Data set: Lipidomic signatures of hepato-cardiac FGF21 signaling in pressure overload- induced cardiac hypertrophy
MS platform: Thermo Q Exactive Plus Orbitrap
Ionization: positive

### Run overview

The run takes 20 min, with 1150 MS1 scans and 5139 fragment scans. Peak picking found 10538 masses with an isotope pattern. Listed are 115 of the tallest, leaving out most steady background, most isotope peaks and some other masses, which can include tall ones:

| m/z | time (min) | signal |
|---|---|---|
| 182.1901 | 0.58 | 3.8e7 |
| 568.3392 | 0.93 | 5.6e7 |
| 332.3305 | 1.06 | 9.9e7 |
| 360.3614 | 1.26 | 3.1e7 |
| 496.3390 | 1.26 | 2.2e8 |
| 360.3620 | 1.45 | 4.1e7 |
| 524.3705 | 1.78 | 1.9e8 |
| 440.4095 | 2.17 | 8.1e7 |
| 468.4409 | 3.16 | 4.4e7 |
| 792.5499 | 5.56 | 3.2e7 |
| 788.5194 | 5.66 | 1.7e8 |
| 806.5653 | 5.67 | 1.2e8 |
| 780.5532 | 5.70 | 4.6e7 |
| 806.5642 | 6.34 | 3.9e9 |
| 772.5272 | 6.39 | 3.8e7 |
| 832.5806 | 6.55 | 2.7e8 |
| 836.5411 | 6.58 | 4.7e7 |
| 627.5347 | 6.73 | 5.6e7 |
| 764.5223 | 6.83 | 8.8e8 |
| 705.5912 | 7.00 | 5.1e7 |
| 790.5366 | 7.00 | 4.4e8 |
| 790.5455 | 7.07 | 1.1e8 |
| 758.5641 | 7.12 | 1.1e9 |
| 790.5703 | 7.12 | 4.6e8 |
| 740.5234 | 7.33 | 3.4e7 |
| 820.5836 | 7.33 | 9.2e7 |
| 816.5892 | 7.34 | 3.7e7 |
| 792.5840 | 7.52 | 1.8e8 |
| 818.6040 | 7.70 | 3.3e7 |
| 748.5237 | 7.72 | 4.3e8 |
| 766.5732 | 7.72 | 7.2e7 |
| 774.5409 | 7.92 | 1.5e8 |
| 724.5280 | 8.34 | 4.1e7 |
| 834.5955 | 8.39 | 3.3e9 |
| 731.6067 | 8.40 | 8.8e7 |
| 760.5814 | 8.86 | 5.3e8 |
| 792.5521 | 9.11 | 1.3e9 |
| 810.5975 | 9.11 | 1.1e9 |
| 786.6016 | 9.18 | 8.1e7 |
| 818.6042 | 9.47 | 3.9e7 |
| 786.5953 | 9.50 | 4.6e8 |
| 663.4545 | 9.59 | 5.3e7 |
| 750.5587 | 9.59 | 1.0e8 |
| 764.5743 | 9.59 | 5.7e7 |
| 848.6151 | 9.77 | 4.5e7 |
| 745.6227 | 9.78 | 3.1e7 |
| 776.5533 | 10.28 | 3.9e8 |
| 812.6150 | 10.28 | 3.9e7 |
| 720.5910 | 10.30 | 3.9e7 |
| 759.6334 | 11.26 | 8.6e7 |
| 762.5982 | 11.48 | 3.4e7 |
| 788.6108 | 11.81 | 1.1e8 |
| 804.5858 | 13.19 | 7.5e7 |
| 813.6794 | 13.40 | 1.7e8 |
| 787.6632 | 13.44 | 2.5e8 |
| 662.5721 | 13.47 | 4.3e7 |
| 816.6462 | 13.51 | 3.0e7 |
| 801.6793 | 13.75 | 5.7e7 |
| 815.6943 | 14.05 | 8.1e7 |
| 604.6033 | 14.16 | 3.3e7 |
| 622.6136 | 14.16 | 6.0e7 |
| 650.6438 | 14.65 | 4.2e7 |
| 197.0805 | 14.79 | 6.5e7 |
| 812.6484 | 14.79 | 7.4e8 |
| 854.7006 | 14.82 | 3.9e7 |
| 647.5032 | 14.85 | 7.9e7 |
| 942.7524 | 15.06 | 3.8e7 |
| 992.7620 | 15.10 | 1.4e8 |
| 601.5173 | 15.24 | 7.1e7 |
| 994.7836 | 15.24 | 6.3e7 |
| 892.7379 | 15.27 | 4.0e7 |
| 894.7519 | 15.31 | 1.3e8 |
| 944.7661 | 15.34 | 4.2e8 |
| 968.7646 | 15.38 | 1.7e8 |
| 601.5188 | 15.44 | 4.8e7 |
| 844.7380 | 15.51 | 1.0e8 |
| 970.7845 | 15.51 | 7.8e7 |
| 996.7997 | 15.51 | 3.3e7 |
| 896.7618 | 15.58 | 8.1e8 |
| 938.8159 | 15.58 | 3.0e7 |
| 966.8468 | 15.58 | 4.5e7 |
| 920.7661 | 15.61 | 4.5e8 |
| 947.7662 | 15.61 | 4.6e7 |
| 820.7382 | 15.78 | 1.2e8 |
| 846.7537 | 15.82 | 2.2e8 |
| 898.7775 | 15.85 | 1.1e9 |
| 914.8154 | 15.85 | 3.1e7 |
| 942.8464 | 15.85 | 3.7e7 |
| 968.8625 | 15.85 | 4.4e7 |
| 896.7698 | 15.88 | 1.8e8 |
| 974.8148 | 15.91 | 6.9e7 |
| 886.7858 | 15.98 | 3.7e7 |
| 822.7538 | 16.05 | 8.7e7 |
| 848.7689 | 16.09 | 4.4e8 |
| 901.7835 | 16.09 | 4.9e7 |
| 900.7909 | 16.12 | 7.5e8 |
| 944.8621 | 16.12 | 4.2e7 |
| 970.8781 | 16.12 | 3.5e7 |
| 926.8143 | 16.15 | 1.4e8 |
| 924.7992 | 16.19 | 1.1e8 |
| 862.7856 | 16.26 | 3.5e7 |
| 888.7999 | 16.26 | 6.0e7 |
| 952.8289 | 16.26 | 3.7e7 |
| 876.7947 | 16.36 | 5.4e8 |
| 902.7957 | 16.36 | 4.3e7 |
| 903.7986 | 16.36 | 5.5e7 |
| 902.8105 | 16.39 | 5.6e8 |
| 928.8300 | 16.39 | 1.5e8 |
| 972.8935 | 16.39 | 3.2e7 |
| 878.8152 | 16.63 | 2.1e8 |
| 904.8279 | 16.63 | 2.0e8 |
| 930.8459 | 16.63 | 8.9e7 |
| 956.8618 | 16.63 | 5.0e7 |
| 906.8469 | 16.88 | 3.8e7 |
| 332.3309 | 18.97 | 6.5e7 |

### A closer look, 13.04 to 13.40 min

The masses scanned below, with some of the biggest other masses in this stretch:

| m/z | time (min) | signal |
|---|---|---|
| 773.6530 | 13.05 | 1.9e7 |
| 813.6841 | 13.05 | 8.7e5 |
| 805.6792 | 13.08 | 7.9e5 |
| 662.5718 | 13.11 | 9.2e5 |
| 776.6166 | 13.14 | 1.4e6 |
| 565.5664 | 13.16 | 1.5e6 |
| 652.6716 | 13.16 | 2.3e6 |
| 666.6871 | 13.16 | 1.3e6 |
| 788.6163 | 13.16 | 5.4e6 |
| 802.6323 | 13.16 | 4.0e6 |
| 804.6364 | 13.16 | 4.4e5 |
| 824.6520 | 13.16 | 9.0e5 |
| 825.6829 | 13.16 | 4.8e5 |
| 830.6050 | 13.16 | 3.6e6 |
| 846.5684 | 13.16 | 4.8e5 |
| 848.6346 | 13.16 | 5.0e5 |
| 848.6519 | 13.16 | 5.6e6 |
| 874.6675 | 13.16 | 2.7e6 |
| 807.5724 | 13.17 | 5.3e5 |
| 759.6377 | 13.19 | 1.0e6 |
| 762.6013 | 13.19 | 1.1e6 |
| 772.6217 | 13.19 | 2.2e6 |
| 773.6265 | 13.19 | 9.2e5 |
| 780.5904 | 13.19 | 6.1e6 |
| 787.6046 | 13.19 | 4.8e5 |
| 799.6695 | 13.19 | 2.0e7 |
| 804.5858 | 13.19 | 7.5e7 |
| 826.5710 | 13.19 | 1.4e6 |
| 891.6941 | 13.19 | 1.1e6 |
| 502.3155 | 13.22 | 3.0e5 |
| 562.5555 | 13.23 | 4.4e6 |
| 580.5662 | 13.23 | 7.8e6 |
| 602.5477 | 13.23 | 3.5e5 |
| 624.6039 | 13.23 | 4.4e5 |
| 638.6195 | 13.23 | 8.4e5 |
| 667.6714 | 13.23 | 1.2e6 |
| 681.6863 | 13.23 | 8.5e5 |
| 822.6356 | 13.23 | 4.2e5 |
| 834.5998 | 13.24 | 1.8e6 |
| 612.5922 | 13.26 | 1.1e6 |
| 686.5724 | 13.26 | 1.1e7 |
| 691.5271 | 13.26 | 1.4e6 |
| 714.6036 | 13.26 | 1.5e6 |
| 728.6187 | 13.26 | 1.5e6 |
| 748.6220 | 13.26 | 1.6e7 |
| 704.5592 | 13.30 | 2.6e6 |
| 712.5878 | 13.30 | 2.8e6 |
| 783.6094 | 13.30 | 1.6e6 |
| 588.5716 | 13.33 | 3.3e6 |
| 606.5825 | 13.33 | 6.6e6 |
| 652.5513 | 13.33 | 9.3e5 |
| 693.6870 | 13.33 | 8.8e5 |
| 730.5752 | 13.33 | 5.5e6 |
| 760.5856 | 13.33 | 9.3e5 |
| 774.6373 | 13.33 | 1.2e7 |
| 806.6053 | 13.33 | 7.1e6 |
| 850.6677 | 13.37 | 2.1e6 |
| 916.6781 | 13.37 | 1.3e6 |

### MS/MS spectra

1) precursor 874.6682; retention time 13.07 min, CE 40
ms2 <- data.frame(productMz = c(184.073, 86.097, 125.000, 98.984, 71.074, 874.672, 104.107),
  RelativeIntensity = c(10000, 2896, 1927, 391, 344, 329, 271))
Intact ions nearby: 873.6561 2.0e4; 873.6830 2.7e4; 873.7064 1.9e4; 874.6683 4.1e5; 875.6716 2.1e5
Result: Lipid: PC O-44:7 (C52H92NO7P, [M+H]+). Sum composition; the individual chains are not resolved.
Peaks: 874.672 precursor; 184.073 C5H15NO4P+; 125.000 C2H6O4P+; 86.097 C5H12N+

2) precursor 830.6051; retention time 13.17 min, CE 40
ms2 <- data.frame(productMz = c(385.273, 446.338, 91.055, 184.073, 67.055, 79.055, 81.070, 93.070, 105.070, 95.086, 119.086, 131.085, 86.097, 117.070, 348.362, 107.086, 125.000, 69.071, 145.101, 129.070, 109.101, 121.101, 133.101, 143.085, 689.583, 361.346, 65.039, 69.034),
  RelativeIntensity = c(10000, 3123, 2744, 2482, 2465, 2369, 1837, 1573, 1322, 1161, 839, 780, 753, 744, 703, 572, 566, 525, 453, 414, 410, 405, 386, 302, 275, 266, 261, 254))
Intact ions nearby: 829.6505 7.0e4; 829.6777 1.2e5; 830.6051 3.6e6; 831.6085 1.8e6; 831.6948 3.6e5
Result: Ion formula C49H85NO7P+; adduct and structure open. Confidence 0.97. Likely class: Glycerophospholipids.
Peaks: 348.362 C24H46N+; 184.073 C5H15NO4P+; 145.101 C11H13+; 131.085 C10H11+; 129.070 C10H9+; 125.000 C2H6O4P+; 121.101 C9H13+; 119.086 C9H11+; 117.070 C9H9+; 109.101 C8H13+; 107.086 C8H11+; 105.070 C8H9+; 95.086 C7H11+; 93.070 C7H9+; 91.055 C7H7+; 86.097 C5H12N+; 81.070 C6H9+; 79.055 C6H7+; 69.071 C5H9+; 67.055 C5H7+

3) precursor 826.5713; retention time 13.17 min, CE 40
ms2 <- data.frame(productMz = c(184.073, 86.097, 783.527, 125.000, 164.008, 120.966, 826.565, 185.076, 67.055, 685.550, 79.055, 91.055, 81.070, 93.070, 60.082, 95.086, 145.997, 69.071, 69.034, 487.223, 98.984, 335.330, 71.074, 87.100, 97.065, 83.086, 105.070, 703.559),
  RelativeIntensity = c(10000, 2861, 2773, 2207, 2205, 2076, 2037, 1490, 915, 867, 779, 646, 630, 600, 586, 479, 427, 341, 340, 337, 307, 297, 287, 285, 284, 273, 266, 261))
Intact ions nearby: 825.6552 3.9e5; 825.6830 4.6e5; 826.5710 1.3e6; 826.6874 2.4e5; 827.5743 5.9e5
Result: Ion formula probably C47H82NNaO7P+. Confidence 0.74. Likely class: Glycerophospholipids.
Peaks: 826.565 precursor; 164.008 C2H8NNaO4P+; 95.086 C7H11+; 93.070 C7H9+; 91.055 C7H7+; 86.097 C5H12N+; 81.070 C6H9+; 79.055 C6H7+; 67.055 C5H7+; 60.082 C3H10N+

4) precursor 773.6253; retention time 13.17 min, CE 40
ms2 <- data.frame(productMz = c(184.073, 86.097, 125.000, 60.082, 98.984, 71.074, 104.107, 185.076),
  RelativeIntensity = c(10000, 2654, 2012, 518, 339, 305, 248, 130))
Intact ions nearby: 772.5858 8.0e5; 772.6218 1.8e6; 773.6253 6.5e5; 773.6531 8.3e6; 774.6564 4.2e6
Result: Likely the lipid PC O-36:2 (C44H86NO7P, [M+H]+). The selected precursor is its M+1 isotope peak. Confidence 0.81. The spectrum may be mixed.

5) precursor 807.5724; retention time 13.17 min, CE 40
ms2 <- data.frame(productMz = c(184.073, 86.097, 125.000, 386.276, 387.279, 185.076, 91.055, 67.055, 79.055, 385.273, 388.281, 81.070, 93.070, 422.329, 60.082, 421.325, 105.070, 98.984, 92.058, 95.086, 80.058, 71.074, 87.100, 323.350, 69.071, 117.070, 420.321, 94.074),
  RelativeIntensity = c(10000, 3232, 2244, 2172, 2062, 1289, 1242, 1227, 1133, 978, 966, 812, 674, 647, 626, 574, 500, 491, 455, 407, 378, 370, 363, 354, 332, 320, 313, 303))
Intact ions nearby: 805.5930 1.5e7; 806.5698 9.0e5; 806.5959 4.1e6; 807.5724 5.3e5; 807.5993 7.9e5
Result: A weak lead: PC 38:6, C46H80NO8P, [M+H]+. The selected precursor is its M+1 isotope peak. Confidence 0.69. The spectrum may be mixed.

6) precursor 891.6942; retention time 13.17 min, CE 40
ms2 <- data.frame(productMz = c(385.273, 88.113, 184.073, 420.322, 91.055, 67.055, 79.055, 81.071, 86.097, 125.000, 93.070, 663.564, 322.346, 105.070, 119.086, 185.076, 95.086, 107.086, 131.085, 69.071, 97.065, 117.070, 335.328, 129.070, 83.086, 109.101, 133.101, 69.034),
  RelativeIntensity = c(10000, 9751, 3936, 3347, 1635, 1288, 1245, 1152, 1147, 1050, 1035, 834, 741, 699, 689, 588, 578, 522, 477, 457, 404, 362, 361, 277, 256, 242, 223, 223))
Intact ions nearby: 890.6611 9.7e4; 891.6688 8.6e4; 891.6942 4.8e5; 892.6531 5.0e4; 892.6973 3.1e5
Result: Appears at about the same time as scan 1, and together they fit one molecule, C52H92NO7P, as [M+H]+ there and [M+NH4]+ here. The ion is then C52H96N2O7P+.
Peaks: 663.564 C40H76N2O3P+; 322.346 C22H44N+; 184.073 C5H15NO4P+; 131.085 C10H11+; 125.000 C2H6O4P+; 119.086 C9H11+; 107.086 C8H11+; 105.070 C8H9+; 97.065 C6H9O+; 95.086 C7H11+; 93.070 C7H9+; 91.055 C7H7+; 88.113 C5H14N+; 86.097 C5H12N+; 81.071 C6H9+; 79.055 C6H7+; 69.071 C5H9+; 67.055 C5H7+

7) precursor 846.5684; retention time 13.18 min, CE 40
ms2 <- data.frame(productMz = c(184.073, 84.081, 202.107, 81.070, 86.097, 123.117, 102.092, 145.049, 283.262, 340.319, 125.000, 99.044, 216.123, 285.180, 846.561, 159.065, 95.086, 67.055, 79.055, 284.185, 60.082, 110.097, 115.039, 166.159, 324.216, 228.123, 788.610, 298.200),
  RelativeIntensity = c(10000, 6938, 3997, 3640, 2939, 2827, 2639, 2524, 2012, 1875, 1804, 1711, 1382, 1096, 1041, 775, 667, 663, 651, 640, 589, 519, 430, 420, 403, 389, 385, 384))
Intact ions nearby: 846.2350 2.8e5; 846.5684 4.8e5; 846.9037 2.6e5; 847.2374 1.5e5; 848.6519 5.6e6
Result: A weak lead: PC 40:8;O, C48H80NO9P, [M+H]+. This scan alone may not settle the call. Confidence 0.67. The spectrum may be mixed.
Peaks: 846.561 precursor; 284.185 C15H26NO4+; 216.123 C10H18NO4+; 202.107 C9H16NO4+; 184.073 C5H15NO4P+; 166.159 C11H20N+; 159.065 C7H11O4+; 145.049 C6H9O4+; 125.000 C2H6O4P+; 123.117 C9H15+; 115.039 C5H7O3+; 110.097 C7H12N+; 102.092 C5H12NO+; 99.044 C5H7O2+; 95.086 C7H11+; 86.097 C5H12N+; 84.081 C5H10N+; 81.070 C6H9+; 79.055 C6H7+; 67.055 C5H7+; 60.082 C3H10N+

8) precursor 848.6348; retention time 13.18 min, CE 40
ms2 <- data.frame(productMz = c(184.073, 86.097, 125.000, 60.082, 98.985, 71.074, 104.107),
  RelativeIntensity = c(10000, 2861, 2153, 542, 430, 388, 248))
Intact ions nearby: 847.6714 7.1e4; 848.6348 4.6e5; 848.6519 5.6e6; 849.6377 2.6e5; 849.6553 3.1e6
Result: By mass alone: 86.097 C5H12N+, 60.082 C3H10N+. The spectrum may be mixed.

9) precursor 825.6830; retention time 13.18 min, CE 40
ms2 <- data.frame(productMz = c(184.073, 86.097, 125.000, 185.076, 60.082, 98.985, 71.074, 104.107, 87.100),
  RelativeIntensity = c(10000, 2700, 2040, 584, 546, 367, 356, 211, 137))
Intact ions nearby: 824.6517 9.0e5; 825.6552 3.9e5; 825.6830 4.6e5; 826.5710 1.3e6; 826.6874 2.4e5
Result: Ion formula C48H94N2O6P+; adduct and structure open. Confidence 0.99.
Peaks: 184.073 C5H15NO4P+; 125.000 C2H6O4P+; 86.097 C5H12N+; 60.082 C3H10N+

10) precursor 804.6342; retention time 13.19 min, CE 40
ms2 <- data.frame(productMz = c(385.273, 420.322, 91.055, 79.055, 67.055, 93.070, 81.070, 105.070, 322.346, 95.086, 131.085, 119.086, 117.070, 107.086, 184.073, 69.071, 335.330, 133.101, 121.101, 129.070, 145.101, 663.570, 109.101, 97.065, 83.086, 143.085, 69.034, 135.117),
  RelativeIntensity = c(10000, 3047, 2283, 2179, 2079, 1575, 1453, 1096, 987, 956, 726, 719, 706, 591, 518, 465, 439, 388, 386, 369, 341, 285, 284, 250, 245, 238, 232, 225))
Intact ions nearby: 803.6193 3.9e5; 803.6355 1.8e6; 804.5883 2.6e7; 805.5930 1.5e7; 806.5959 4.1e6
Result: Ion formula probably C45H89NO8P+. The selected precursor is its M+2 isotope peak. Confidence 0.72. The spectrum may be mixed.

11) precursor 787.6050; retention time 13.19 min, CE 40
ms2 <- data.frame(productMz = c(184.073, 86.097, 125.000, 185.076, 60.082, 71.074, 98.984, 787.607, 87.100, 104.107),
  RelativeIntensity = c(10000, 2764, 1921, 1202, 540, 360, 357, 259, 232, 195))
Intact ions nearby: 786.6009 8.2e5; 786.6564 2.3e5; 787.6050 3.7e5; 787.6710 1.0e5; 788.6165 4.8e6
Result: Ion formula probably C44H85NO8P+. The selected precursor is its M+1 isotope peak. Confidence 0.82.

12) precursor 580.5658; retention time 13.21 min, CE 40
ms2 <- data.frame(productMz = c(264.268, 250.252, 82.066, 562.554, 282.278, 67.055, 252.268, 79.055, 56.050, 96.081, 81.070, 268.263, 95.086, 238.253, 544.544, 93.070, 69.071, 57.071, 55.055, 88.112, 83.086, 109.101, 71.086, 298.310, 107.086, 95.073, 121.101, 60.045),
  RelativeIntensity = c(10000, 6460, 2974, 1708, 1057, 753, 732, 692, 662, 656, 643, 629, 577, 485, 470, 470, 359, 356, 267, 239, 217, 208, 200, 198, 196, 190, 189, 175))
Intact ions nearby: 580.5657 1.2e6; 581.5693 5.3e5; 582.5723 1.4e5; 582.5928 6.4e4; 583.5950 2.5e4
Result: Fragments are those of a ceramide. Mass fits Cer 37:1;O2, C37H73NO3, as [M+H]+. Sum composition; the individual chains are not resolved.
Peaks: 268.263 C17H34NO+; 264.268 C18H34N+; 250.252 C17H32N+; 238.253 C16H32N+; 96.081 C6H10N+; 95.086 C7H11+; 93.070 C7H9+; 82.066 C5H8N+; 81.070 C6H9+; 79.055 C6H7+; 67.055 C5H7+; 56.050 C3H6N+

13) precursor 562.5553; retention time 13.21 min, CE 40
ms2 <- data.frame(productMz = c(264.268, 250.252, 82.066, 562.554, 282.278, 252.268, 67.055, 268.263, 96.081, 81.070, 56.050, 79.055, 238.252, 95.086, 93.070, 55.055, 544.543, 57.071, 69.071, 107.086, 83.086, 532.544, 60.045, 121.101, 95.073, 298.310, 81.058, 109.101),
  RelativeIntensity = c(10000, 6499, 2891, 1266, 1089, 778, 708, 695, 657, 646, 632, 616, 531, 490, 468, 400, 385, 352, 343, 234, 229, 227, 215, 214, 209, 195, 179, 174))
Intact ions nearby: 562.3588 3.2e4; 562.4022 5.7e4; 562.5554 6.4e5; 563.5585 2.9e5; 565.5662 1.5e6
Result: Elutes with scan 12, and the two masses fit one molecule, C37H73NO3, as [M+H]+ there and [M+H-H2O]+ here. So this ion is probably C37H72NO2+.
Peaks: 562.554 precursor; 282.278 C18H36NO+; 264.268 C18H34N+; 252.268 C17H34N+; 250.252 C17H32N+; 238.252 C16H32N+; 96.081 C6H10N+; 95.086 C7H11+; 93.070 C7H9+; 82.066 C5H8N+; 81.070 C6H9+; 79.055 C6H7+; 67.055 C5H7+; 56.050 C3H6N+; 55.055 C4H7+

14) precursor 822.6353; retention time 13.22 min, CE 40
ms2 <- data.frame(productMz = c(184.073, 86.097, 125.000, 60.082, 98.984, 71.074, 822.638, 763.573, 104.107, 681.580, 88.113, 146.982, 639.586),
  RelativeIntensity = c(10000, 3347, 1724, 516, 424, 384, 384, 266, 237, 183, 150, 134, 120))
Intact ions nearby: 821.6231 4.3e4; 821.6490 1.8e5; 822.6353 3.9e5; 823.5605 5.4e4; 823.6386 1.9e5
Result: Level 3: PC O-40:5 | C48H88NO7P | [M+H]+. Sum composition; the individual chains are not resolved.
Peaks: 822.638 precursor; 184.073 C5H15NO4P+; 125.000 C2H6O4P+; 98.984 H4O4P+; 86.097 C5H12N+; 60.082 C3H10N+

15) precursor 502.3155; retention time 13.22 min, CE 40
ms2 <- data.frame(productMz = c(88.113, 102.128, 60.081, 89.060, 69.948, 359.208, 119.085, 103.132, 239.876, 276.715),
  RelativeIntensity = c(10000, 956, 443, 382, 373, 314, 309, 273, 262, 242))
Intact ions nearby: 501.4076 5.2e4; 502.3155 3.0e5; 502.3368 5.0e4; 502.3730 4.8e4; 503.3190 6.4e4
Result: Ion formula probably C29H44NO6+. This spectrum alone may not be enough to confirm it. Confidence 0.69.

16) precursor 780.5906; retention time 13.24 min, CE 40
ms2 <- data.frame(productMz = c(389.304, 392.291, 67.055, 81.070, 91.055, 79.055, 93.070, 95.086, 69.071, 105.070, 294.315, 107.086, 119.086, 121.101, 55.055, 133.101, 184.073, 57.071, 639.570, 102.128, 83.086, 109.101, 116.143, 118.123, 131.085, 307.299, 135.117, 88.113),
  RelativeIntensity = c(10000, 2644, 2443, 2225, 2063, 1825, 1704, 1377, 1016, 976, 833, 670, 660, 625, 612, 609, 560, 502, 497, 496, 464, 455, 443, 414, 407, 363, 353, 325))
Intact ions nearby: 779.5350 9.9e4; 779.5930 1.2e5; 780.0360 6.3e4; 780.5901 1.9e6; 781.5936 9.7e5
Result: Ion formula C45H83NO7P+; adduct and structure open. Confidence 1.00. Likely class: Glycerophospholipids.
Peaks: 639.570 C43H75O3+; 392.291 C24H40O4+•; 389.304 C25H41O3+; 294.315 C20H40N+; 184.073 C5H15NO4P+; 133.101 C10H13+; 131.085 C10H11+; 121.101 C9H13+; 119.086 C9H11+; 118.123 C6H16NO+; 116.143 C7H18N+; 109.101 C8H13+; 107.086 C8H11+; 105.070 C8H9+; 102.128 C6H16N+; 95.086 C7H11+; 93.070 C7H9+; 91.055 C7H7+; 83.086 C6H11+; 81.070 C6H9+; 79.055 C6H7+; 69.071 C5H9+; 67.055 C5H7+; 57.071 C4H9+; 55.055 C4H7+

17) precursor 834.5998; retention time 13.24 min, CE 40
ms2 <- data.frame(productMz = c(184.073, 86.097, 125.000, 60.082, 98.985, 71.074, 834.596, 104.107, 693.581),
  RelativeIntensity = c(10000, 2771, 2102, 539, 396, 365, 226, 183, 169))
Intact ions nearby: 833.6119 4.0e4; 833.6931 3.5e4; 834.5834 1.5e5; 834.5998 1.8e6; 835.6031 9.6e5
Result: [M+H]+ of PC 40:6, C48H84NO8P (rule-based lipid annotation).
Peaks: 834.596 precursor; 184.073 C5H15NO4P+; 125.000 C2H6O4P+; 86.097 C5H12N+; 60.082 C3H10N+

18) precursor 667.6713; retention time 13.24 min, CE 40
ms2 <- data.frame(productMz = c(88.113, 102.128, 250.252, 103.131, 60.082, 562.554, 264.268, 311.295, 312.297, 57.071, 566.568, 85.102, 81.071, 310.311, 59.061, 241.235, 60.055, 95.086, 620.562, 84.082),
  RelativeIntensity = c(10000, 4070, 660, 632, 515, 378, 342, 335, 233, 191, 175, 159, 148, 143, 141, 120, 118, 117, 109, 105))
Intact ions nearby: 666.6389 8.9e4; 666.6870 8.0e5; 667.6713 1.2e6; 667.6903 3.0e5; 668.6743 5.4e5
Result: Ranked ion formulas (unconfirmed): C42H87N2O3+, score 0.71. If right, neutral C42H86N2O3, [M+H]+. If C42H87N2O3+: assigned product ions: 250.252 C17H32N+, 102.128 C6H16N+, 88.113 C5H14N+, 60.082 C3H10N+.

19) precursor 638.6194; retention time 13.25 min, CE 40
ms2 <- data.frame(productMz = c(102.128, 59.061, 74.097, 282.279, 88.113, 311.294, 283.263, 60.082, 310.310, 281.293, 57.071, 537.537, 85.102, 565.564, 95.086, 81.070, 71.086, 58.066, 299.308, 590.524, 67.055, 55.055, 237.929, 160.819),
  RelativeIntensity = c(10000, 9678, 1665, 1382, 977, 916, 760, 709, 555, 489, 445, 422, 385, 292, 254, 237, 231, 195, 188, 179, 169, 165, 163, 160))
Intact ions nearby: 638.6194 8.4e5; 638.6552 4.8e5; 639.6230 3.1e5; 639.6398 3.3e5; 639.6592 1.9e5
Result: By mass alone: 102.128 C6H16N+, 88.113 C5H14N+, 74.097 C4H12N+, 60.082 C3H10N+, 59.061 C2H7N2+.

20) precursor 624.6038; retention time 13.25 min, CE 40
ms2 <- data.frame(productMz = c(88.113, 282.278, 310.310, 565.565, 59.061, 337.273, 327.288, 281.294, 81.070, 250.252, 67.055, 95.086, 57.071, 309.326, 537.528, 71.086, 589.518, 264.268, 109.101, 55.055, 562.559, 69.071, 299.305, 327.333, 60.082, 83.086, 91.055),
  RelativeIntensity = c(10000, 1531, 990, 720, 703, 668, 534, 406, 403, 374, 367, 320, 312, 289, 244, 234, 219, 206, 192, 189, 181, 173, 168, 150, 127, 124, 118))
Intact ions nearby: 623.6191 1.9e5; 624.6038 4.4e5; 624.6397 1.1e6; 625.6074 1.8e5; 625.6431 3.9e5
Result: By mass alone: 88.113 C5H14N+, 59.061 C2H7N2+. Ranked ion formulas (unconfirmed): C43H78NO+, score 0.15. The spectrum may be mixed.

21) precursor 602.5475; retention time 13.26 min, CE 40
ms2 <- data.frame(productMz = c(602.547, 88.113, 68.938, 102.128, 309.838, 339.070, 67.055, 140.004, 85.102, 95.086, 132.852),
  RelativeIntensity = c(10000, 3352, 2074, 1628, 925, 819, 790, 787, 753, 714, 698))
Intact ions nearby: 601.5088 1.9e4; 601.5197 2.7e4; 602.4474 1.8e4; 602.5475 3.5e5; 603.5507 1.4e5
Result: Appears at about the same time as scan 12, and the two masses fit one molecule, C37H73NO3, as [M+H]+ there and [M+Na]+ here. [M+Na]+ of Cer 37:1;O2, C37H73NO3. This ion alone may not settle the call. Confidence 0.92.
Peaks: 602.547 precursor; 102.128 C6H16N+; 95.086 C7H11+; 88.113 C5H14N+; 85.102 C6H13+; 67.055 C5H7+

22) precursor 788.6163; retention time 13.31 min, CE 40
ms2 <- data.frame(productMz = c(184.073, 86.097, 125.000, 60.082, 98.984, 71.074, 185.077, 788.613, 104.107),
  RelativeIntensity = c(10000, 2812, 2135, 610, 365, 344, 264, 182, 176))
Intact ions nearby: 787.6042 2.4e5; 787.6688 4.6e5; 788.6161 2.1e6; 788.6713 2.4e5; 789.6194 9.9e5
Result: [M+H]+ of PC 36:1, C44H86NO8P (rule-based lipid annotation).
Peaks: 788.613 precursor; 184.073 C5H15NO4P+; 125.000 C2H6O4P+; 86.097 C5H12N+; 60.082 C3H10N+

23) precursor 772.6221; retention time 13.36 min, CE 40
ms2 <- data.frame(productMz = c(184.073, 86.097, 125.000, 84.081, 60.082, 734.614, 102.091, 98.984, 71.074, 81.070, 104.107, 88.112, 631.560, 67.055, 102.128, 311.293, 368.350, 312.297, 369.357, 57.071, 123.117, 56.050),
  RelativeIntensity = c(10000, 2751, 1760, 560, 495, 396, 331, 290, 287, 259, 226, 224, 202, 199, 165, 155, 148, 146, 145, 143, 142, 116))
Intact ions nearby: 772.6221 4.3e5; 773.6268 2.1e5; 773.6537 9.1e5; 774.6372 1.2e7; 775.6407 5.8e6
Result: ether phosphatidylcholine; PC O-36:2; C44H86NO7P; [M+H]+.
Peaks: 184.073 C5H15NO4P+; 125.000 C2H6O4P+; 86.097 C5H12N+; 84.081 C5H10N+; 60.082 C3H10N+

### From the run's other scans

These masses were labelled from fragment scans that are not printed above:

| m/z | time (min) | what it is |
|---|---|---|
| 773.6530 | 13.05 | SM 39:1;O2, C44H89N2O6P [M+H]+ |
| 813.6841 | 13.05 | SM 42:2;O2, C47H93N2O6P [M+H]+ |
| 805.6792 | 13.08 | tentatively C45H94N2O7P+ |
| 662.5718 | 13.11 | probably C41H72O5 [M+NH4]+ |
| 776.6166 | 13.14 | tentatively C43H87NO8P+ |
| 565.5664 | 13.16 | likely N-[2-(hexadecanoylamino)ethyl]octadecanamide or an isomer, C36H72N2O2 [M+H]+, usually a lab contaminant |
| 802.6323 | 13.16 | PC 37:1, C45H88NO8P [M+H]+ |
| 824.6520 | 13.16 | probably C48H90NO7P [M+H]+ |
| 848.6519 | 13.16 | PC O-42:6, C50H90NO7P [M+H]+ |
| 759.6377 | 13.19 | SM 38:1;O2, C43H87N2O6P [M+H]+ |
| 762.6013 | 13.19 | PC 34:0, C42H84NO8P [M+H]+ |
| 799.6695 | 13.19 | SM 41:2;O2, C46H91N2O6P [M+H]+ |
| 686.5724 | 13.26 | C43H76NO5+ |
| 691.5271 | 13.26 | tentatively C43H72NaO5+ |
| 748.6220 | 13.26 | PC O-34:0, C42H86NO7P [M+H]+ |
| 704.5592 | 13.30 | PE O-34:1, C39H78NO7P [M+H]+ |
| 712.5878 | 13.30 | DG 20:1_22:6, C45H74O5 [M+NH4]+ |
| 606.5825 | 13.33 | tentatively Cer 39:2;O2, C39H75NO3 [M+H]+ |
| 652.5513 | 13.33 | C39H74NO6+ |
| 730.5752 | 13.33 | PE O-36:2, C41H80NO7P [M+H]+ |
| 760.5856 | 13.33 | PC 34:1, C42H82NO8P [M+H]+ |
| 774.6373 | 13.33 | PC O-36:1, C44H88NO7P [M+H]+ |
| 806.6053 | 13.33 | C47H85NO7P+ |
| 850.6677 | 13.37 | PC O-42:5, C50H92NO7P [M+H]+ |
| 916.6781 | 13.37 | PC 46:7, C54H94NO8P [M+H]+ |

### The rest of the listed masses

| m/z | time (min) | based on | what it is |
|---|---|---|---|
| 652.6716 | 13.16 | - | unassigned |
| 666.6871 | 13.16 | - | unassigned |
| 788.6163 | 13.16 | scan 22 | PC 36:1, C44H86NO8P [M+H]+ |
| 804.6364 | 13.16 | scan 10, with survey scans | probably an isotope peak of 802.6323 |
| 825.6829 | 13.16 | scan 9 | C48H94N2O6P+ |
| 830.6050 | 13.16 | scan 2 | C49H85NO7P+ |
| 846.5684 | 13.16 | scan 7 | tentatively PC 40:8;O, C48H80NO9P [M+H]+ (the spectrum may be mixed) |
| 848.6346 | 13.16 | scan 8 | unassigned |
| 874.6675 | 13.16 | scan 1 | PC O-44:7, C52H92NO7P [M+H]+ |
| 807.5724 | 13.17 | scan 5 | perhaps an isotope peak of C46H81NO8P+ |
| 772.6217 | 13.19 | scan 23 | PC O-36:2, C44H86NO7P [M+H]+ |
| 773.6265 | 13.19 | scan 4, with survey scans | probably an isotope peak of 772.6217 |
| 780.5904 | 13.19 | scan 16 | C45H83NO7P+ |
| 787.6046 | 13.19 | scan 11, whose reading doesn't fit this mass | unassigned |
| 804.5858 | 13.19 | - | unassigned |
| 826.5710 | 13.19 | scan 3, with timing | tentatively C47H82NNaO7P+, though it may just be [M+K]+ of the molecule that gives 788.6163 (PC 36:1) |
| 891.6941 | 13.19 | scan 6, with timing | probably [M+NH4]+ of the molecule that gives 874.6675 (PC O-44:7) |
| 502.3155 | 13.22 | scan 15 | tentatively C29H44NO6+ |
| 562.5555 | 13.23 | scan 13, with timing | probably [M+H-H2O]+ of the molecule that gives 580.5662 (Cer 37:1;O2) |
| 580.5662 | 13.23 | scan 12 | Cer 37:1;O2, C37H73NO3 [M+H]+ |
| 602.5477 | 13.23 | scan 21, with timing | probably [M+Na]+ of the molecule that gives 580.5662 (Cer 37:1;O2) |
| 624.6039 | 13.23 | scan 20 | unassigned |
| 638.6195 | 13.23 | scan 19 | unassigned |
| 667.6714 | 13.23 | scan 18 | unassigned |
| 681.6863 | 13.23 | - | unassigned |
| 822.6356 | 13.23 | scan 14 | PC O-40:5, C48H88NO7P [M+H]+ |
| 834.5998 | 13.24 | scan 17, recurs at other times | PC 40:6, C48H84NO8P [M+H]+ (perhaps background, or a peak's tail) |
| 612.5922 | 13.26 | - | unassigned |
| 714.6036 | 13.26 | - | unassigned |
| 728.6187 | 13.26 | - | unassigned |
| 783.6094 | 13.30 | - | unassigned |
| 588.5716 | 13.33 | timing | probably [M+H-H2O]+ of the molecule that gives 606.5825 (tentatively Cer 39:2;O2) |
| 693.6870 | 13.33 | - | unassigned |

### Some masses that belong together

- At 13.16 min, 2 masses probably come from one molecule, PC O-44:7 (C52H92NO7P): 874.6675 [M+H]+ and 891.6941 [M+NH4]+.
- At 13.23 min, 3 masses probably come from one molecule, Cer 37:1;O2 (C37H73NO3): 580.5662 [M+H]+, 602.5477 [M+Na]+ and 562.5555 [M+H-H2O]+.
- At 13.33 min, 2 masses probably come from one molecule, tentatively Cer 39:2;O2 (C39H75NO3): 606.5825 [M+H]+ and 588.5716 [M+H-H2O]+.